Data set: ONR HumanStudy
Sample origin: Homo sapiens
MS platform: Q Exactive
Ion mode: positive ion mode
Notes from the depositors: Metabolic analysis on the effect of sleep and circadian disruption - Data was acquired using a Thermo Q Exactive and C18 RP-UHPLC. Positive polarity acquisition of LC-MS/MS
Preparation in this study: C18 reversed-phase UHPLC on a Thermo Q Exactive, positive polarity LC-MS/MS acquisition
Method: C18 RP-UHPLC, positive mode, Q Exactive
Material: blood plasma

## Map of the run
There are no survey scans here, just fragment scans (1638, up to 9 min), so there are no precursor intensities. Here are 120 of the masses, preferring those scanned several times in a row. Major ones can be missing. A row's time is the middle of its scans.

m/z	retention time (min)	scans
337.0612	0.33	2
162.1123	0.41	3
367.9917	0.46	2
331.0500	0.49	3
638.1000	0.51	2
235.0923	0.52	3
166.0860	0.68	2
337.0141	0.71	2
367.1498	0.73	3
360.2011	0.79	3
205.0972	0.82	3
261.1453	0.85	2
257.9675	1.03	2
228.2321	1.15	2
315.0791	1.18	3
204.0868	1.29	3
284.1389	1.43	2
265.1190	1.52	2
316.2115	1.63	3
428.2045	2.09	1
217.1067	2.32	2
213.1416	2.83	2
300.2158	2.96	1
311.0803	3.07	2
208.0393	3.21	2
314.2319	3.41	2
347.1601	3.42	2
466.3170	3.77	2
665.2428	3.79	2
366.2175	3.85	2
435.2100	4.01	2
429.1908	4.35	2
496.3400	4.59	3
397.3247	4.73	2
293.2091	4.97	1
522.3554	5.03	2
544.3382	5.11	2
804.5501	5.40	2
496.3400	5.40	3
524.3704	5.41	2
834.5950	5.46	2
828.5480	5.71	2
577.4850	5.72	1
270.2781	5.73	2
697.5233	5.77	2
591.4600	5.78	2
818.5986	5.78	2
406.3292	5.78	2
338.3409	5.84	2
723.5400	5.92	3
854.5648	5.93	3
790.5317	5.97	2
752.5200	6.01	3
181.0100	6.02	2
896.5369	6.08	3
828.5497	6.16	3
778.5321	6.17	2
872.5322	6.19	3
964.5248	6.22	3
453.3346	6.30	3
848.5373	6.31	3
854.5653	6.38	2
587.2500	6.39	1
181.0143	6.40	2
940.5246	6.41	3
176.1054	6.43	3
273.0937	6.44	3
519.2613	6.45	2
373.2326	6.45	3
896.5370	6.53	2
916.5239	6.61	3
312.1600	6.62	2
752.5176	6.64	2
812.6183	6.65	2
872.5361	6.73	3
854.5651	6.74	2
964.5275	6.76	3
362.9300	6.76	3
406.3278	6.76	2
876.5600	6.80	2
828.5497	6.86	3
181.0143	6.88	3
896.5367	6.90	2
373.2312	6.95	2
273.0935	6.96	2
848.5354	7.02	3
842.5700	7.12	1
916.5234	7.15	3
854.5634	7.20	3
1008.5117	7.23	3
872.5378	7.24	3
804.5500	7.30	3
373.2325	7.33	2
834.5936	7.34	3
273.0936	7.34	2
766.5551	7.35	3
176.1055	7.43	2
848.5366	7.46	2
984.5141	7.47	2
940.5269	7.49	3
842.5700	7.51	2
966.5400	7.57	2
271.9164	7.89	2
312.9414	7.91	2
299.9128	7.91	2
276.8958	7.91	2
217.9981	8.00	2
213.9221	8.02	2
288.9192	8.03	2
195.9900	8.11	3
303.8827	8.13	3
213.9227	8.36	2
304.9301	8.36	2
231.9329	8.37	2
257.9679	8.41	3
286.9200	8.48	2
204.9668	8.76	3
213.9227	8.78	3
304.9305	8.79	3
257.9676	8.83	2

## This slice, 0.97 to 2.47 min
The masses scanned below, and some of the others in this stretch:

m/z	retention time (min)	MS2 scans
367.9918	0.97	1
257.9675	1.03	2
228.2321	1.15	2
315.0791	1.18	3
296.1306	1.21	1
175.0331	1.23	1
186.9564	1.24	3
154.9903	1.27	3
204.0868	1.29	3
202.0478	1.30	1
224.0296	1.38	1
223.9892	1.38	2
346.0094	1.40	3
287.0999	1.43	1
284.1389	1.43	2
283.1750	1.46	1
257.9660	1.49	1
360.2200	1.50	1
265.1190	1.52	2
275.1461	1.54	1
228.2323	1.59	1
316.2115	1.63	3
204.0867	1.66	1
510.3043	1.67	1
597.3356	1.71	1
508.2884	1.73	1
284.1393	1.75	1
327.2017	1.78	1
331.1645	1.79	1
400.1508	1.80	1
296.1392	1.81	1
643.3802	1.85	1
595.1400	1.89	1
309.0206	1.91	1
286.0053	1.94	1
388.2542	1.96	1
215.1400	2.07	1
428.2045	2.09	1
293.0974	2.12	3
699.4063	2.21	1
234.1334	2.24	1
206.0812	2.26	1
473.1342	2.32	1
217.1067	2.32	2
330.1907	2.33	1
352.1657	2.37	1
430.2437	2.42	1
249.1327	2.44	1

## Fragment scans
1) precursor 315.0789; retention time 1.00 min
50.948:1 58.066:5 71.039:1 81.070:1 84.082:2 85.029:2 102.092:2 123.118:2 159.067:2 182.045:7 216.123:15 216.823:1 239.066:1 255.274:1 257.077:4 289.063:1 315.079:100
Ion formula probably C10H16N2NaO8+. Confidence 0.83.
Annotated peaks:
315.079 C10H16N2NaO8+ precursor
289.063 C8H14N2NaO8+ (loss of C2H2)
257.077 C10H13N2O6+
239.066 C10H11N2O5+
182.045 C8H8NO4+
102.092 C5H12NO+
85.029 C4H5O2+
84.082 C5H10N+
81.070 C6H9+
58.066 C3H8N+

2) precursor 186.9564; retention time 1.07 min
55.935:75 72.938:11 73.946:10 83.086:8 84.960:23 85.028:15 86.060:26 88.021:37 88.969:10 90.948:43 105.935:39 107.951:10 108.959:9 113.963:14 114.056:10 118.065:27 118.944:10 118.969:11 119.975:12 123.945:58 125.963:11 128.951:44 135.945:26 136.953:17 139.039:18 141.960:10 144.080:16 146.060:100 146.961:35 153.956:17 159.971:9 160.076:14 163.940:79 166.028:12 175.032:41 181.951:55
Likely inorganic or metal-containing ion. Confidence 0.80.

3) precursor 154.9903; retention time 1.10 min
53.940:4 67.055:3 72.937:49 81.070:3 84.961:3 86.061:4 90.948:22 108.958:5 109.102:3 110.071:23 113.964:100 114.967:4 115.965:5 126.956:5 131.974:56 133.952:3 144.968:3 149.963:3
Likely inorganic or metal-containing ion. Confidence 0.80.

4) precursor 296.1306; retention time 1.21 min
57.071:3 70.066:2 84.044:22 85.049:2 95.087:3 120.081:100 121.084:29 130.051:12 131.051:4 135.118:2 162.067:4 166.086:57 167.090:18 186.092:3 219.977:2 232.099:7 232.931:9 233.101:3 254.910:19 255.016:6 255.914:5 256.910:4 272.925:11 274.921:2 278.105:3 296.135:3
Small ions: 120.081 C8H10N+, 84.044 C4H6NO+. Often a marker: 120.081 (phenylalanine immonium), 84.044 (glutamate or glutamine fragment); isomers are possible. Formula candidates: C15H22NO3S+ 0.23.

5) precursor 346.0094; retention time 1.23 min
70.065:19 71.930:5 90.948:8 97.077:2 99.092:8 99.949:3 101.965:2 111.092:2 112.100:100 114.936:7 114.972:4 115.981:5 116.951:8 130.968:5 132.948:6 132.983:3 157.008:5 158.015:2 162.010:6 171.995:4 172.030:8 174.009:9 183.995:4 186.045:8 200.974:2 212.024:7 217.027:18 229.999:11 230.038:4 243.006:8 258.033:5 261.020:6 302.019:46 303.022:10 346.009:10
Mass differences fit CO2 to 302.019. Small ions: 99.092 C5H11N2+, 70.065 C4H8N+. Often a marker: 70.065 (proline immonium); isomers are possible.

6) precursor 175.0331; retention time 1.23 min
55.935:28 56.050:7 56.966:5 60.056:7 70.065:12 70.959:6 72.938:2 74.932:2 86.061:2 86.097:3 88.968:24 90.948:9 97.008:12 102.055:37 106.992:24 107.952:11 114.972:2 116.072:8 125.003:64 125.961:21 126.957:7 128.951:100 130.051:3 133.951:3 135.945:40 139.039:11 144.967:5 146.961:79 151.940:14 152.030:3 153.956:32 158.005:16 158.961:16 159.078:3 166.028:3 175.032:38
Unassigned.

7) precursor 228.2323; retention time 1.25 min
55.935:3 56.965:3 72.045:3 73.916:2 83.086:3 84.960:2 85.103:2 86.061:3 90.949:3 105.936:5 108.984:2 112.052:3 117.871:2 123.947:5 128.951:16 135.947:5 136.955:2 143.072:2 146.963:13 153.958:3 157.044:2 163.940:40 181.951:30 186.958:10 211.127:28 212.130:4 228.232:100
Likely inorganic or metal-containing ion. Confidence 0.80.

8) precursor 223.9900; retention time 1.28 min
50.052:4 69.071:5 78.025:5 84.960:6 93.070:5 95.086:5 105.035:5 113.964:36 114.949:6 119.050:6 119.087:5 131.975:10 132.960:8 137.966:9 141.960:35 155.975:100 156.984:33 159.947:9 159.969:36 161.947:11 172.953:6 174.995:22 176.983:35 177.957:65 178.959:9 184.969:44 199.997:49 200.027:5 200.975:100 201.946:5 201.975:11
Likely inorganic or metal-containing ion. Confidence 0.80.

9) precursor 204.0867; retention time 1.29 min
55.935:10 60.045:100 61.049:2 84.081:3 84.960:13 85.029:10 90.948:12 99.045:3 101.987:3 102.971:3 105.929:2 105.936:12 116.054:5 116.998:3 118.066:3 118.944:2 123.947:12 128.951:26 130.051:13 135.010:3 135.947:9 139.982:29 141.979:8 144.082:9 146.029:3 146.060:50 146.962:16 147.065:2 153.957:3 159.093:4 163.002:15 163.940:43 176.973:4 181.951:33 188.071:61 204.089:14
Ion formula probably C8H14NO5+. This spectrum alone may not be enough to confirm it. Much of the strong signal is not assigned to this ion.

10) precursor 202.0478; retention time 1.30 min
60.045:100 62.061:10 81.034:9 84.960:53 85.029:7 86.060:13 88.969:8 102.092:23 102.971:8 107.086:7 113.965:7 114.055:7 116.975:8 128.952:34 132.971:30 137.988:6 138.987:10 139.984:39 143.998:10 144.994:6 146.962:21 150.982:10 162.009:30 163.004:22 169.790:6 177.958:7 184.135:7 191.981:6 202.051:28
The ion is C9H9NNaO3+. This ion alone may not settle the call. Much of the strong signal is not assigned to this ion.

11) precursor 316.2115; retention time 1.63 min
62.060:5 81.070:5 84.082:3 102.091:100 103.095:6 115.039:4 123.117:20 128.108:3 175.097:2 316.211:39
Likely formula C16H29NO5 ([M+H]+, ion C16H30NO5+). Confidence 0.91. Likely class: Fatty Acyls.
Annotated peaks:
316.211 C16H30NO5+ precursor
123.117 C9H15+
102.091 C5H12NO+
81.070 C6H9+
62.060 C2H8NO+
Candidates for C16H29NO5 [M+H]+, with the chance of each:
COC(=O)CCC(=O)OCCN1C(C)(C)CC(O)CC1(C)C: 0.11
CC1(C)CC(OC(=O)CCCC(=O)O)CC(C)(C)N1CCO (in silico): 0.03
COC(=O)CCC(=O)OC1CC(C)(C)N(CCO)C(C)(C)C1 (in silico): 0.03
other: 0.83

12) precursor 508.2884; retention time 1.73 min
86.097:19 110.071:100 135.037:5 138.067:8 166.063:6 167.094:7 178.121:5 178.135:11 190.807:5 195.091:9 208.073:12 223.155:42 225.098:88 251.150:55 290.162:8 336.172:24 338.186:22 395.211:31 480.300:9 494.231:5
Likely formula C23H37N7O6 ([M+H]+, ion C23H38N7O6+). This scan alone may not settle the call. Confidence 0.89.
Annotated peaks:
338.186 C20H24N3O2+
336.172 C20H22N3O2+
290.162 C14H20N5O2+
225.098 C9H13N4O3+
195.091 C13H11N2+
178.135 C12H18O+•
110.071 C5H8N3+
86.097 C5H12N+

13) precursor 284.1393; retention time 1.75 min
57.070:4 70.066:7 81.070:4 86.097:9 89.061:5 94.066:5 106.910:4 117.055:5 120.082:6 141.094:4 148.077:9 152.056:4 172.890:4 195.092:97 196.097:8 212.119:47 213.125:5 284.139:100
The ion is C16H18N3O2+. Confidence 0.97.
Annotated peaks:
284.139 C16H18N3O2+ precursor
212.119 C13H14N3+ (loss of C3H4O2)
195.092 C13H11N2+ (loss of C3H7NO2)
148.077 C9H10NO+
120.082 C8H10N+
94.066 C6H8N+
86.097 C5H12N+
81.070 C6H9+
70.066 C4H8N+
57.070 C4H9+

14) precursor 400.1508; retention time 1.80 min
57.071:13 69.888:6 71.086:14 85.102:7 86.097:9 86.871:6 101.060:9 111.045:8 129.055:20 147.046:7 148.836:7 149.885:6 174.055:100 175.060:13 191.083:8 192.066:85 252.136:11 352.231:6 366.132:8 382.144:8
Ion formula probably C20H22N3O6+. Confidence 0.87.
Annotated peaks:
192.066 C10H10NO3+
174.055 C10H8NO2+
129.055 C6H9O3+
111.045 C6H7O2+
101.060 C5H9O2+
86.097 C5H12N+
85.102 C6H13+
71.086 C5H11+
57.071 C4H9+

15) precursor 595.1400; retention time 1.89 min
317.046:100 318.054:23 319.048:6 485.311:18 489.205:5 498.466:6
Formula candidates: C25H27N2O15+ 0.09.

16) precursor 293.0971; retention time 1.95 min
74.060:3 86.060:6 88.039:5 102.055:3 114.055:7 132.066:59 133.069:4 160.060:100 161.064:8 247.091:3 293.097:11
EDTA, C10H16N2O8, [M+H]+, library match (level 2). SMILES O=C(O)CN(CCN(CC(=O)O)CC(=O)O)CC(=O)O. Class: Carboxylic acids and derivatives.
Annotated peaks:
293.097 C10H17N2O8+ precursor
247.091 C9H15N2O6+ (loss of CH2O2)
160.060 C6H10NO4+ from *CCN(CC(=O)O)CC(=O)O
132.066 C5H10NO3+
114.055 C5H8NO2+
102.055 C4H8NO2+
88.039 C3H6NO2+
86.060 C4H8NO+
74.060 C3H8NO+

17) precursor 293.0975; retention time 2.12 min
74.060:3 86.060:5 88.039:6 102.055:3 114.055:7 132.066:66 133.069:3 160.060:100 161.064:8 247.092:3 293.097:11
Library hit: EDTA; C10H16N2O8; [M+H]+; O=C(O)CN(CCN(CC(=O)O)CC(=O)O)CC(=O)O. Belongs to Organic acids and derivatives / Carboxylic acids and derivatives.
Annotated peaks:
293.097 C10H17N2O8+ precursor
247.092 C9H15N2O6+ (loss of CH2O2)
160.060 C6H10NO4+ from *CCN(CC(=O)O)CC(=O)O
132.066 C5H10NO3+
114.055 C5H8NO2+
102.055 C4H8NO2+
88.039 C3H6NO2+
86.060 C4H8NO+
74.060 C3H8NO+

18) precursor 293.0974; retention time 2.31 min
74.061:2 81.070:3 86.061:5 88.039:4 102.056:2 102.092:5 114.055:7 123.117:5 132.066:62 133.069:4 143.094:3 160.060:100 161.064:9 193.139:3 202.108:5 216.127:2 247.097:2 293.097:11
EDTA, C10H16N2O8, [M+H]+, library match (level 2). SMILES O=C(O)CN(CCN(CC(=O)O)CC(=O)O)CC(=O)O. Belongs to Organic acids and derivatives / Carboxylic acids and derivatives.
Annotated peaks:
293.097 C10H17N2O8+ precursor
160.060 C6H10NO4+ from *CCN(CC(=O)O)CC(=O)O
132.066 C5H10NO3+
114.055 C5H8NO2+
102.056 C4H8NO2+
88.039 C3H6NO2+
86.061 C4H8NO+
74.061 C3H8NO+

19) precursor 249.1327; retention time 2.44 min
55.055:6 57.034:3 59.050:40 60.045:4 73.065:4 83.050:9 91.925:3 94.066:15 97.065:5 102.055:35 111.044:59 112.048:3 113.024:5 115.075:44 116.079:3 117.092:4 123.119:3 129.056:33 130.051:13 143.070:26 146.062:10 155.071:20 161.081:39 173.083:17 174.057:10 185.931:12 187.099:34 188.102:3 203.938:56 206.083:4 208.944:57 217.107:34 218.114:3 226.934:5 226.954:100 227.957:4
Ion formula probably C11H21O6+. This ion alone may not settle the call. Much of the strong signal is not assigned to this ion.

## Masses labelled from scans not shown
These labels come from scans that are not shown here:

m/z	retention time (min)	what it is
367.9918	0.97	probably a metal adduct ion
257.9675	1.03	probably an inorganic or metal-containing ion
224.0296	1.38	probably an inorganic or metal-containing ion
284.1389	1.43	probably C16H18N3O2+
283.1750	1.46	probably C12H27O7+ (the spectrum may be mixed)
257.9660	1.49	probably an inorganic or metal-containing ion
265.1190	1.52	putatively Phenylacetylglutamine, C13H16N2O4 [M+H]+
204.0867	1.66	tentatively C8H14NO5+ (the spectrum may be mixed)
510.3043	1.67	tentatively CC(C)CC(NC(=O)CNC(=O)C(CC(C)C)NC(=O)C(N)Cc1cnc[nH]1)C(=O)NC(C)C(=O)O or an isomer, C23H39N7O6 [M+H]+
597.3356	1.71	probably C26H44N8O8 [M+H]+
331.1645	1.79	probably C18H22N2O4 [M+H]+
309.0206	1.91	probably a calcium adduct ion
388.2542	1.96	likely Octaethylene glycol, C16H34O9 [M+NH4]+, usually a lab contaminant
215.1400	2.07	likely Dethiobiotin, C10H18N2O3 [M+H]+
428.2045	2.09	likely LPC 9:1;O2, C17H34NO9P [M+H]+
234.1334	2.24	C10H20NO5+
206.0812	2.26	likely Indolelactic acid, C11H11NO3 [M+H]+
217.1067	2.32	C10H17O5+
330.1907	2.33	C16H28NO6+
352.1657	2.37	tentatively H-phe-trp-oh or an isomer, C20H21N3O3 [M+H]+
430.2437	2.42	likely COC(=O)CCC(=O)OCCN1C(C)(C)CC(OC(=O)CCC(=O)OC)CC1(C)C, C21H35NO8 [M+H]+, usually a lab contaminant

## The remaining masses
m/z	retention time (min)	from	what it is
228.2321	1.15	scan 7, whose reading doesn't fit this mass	not assigned
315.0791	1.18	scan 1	tentatively C10H16N2NaO8+
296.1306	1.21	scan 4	not assigned
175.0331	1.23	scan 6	not assigned
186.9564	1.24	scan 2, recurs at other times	probably an inorganic or metal-containing ion (perhaps background, or a peak's tail)
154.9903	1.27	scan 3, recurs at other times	probably an inorganic or metal-containing ion (perhaps background, or a peak's tail)
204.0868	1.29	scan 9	tentatively C8H14NO5+ (the spectrum may be mixed)
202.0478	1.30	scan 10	probably C9H9NNaO3+ (the spectrum may be mixed)
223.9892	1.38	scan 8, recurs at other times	probably an inorganic or metal-containing ion (perhaps background, or a peak's tail)
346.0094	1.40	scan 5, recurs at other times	not assigned (perhaps background, or a peak's tail)
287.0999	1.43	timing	probably [M+Na]+ of the molecule that gives 265.1190 (putatively Phenylacetylglutamine)
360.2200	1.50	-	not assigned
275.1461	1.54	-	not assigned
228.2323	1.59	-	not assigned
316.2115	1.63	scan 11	probably C16H29NO5 [M+H]+
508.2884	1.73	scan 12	probably C23H37N7O6 [M+H]+
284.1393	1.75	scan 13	C16H18N3O2+
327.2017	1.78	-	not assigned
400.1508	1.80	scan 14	tentatively C20H22N3O6+
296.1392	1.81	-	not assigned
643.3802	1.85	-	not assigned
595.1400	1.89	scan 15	not assigned
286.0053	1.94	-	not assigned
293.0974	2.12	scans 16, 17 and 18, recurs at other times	putatively EDTA, C10H16N2O8 [M+H]+, usually a lab contaminant (perhaps background, or a peak's tail)
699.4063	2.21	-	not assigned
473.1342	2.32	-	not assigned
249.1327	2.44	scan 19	tentatively C11H21O6+ (the spectrum may be mixed)

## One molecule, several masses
- At 1.52 min, 2 masses probably come from one molecule, putatively Phenylacetylglutamine (C13H16N2O4): 265.1190 [M+H]+ and 287.0999 [M+Na]+.